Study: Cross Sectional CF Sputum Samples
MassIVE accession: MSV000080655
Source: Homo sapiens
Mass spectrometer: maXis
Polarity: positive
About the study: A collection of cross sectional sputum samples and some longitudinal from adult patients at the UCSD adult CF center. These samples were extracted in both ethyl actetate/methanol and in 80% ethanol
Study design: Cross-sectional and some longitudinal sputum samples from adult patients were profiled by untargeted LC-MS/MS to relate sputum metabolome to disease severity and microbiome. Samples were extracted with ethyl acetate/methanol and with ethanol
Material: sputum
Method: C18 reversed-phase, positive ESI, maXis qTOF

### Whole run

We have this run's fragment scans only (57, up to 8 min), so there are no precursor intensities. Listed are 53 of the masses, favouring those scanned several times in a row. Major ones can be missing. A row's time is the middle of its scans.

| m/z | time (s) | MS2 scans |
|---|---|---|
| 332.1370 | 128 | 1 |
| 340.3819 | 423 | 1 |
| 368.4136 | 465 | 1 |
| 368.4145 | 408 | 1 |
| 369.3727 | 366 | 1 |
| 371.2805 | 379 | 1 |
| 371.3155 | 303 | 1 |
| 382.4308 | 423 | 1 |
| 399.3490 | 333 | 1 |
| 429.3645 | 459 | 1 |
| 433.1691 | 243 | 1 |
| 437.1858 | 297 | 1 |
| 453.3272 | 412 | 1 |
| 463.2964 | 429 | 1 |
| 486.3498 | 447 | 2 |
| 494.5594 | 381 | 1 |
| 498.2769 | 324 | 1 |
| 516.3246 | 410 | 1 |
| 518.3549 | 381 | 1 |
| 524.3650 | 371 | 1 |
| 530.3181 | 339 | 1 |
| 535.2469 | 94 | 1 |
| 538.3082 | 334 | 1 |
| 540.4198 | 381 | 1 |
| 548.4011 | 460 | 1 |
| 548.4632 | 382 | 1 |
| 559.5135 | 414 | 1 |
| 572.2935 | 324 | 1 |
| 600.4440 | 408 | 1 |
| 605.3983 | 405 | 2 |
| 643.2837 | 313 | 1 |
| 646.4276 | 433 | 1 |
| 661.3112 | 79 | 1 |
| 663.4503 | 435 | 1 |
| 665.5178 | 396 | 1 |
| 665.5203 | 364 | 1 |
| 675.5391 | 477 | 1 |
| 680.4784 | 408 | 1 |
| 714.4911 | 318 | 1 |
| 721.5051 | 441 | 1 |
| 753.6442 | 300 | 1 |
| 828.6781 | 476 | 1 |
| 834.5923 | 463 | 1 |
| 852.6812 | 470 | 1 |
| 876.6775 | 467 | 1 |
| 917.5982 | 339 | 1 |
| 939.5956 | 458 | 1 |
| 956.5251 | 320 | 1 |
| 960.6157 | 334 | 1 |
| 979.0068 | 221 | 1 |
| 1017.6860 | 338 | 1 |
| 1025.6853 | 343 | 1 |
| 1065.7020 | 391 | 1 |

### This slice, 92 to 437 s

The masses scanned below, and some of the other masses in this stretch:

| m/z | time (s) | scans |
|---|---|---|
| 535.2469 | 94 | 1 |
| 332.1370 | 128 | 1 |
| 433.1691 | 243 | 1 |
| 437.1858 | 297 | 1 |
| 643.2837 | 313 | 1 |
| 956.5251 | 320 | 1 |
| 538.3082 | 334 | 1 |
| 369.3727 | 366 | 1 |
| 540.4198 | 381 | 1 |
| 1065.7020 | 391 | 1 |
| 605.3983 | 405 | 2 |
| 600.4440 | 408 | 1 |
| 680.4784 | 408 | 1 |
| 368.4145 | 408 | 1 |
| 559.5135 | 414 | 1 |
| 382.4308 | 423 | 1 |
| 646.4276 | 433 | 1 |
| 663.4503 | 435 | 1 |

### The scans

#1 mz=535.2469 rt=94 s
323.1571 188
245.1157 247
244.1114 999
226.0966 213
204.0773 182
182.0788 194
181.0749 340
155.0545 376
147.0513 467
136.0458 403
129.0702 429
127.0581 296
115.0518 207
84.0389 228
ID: Small ions: 129.0702 C10H9+. No confident formula. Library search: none.

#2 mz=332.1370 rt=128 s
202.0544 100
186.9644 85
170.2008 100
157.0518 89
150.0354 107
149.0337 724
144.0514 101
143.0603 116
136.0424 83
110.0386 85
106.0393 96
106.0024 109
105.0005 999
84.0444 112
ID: Small ions: 143.0603 C9H7N2+, 84.0444 C4H6NO+. No confident formula. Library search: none.

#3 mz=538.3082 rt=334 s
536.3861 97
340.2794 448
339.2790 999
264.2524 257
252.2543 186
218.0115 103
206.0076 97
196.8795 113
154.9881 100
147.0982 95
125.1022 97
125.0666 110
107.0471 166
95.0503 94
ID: No confident formula. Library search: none.

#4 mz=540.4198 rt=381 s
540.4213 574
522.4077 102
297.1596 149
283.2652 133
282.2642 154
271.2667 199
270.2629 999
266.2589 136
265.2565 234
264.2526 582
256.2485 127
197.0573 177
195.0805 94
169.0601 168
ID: Mass differences fit H2O to 522.4077. No confident formula. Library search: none.

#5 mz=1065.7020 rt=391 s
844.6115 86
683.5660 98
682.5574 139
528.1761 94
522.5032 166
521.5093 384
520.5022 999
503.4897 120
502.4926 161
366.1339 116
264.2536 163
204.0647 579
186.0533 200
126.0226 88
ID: Ion formula probably C54H101N2O18+. Some main peaks are unassigned, so the spectrum may be mixed.

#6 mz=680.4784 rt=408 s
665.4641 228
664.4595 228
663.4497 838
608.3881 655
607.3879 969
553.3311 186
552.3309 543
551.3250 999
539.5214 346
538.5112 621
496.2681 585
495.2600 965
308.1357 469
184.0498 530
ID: Ion formula probably C42H67NO4P+.

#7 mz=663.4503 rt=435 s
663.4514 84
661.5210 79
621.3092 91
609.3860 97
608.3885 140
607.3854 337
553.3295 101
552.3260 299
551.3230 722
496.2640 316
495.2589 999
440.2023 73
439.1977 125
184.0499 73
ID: Composition C42H64O4P+; not identified further. This scan alone may not settle the call. Some main peaks are unassigned, so the spectrum may be mixed.

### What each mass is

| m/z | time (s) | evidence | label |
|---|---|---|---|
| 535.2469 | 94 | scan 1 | no label |
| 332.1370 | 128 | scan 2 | no label |
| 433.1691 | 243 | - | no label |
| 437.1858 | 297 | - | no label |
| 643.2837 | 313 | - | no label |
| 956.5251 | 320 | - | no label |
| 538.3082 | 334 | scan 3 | no label |
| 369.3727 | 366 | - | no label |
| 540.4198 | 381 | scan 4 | no label |
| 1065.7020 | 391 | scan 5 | tentatively C54H101N2O18+ (the spectrum may be mixed) |
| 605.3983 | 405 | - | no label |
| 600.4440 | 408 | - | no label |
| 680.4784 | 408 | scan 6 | tentatively C42H67NO4P+ |
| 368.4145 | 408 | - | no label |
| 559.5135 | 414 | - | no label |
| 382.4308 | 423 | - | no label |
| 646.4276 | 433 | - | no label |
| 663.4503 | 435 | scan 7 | probably C42H64O4P+ (the spectrum may be mixed) |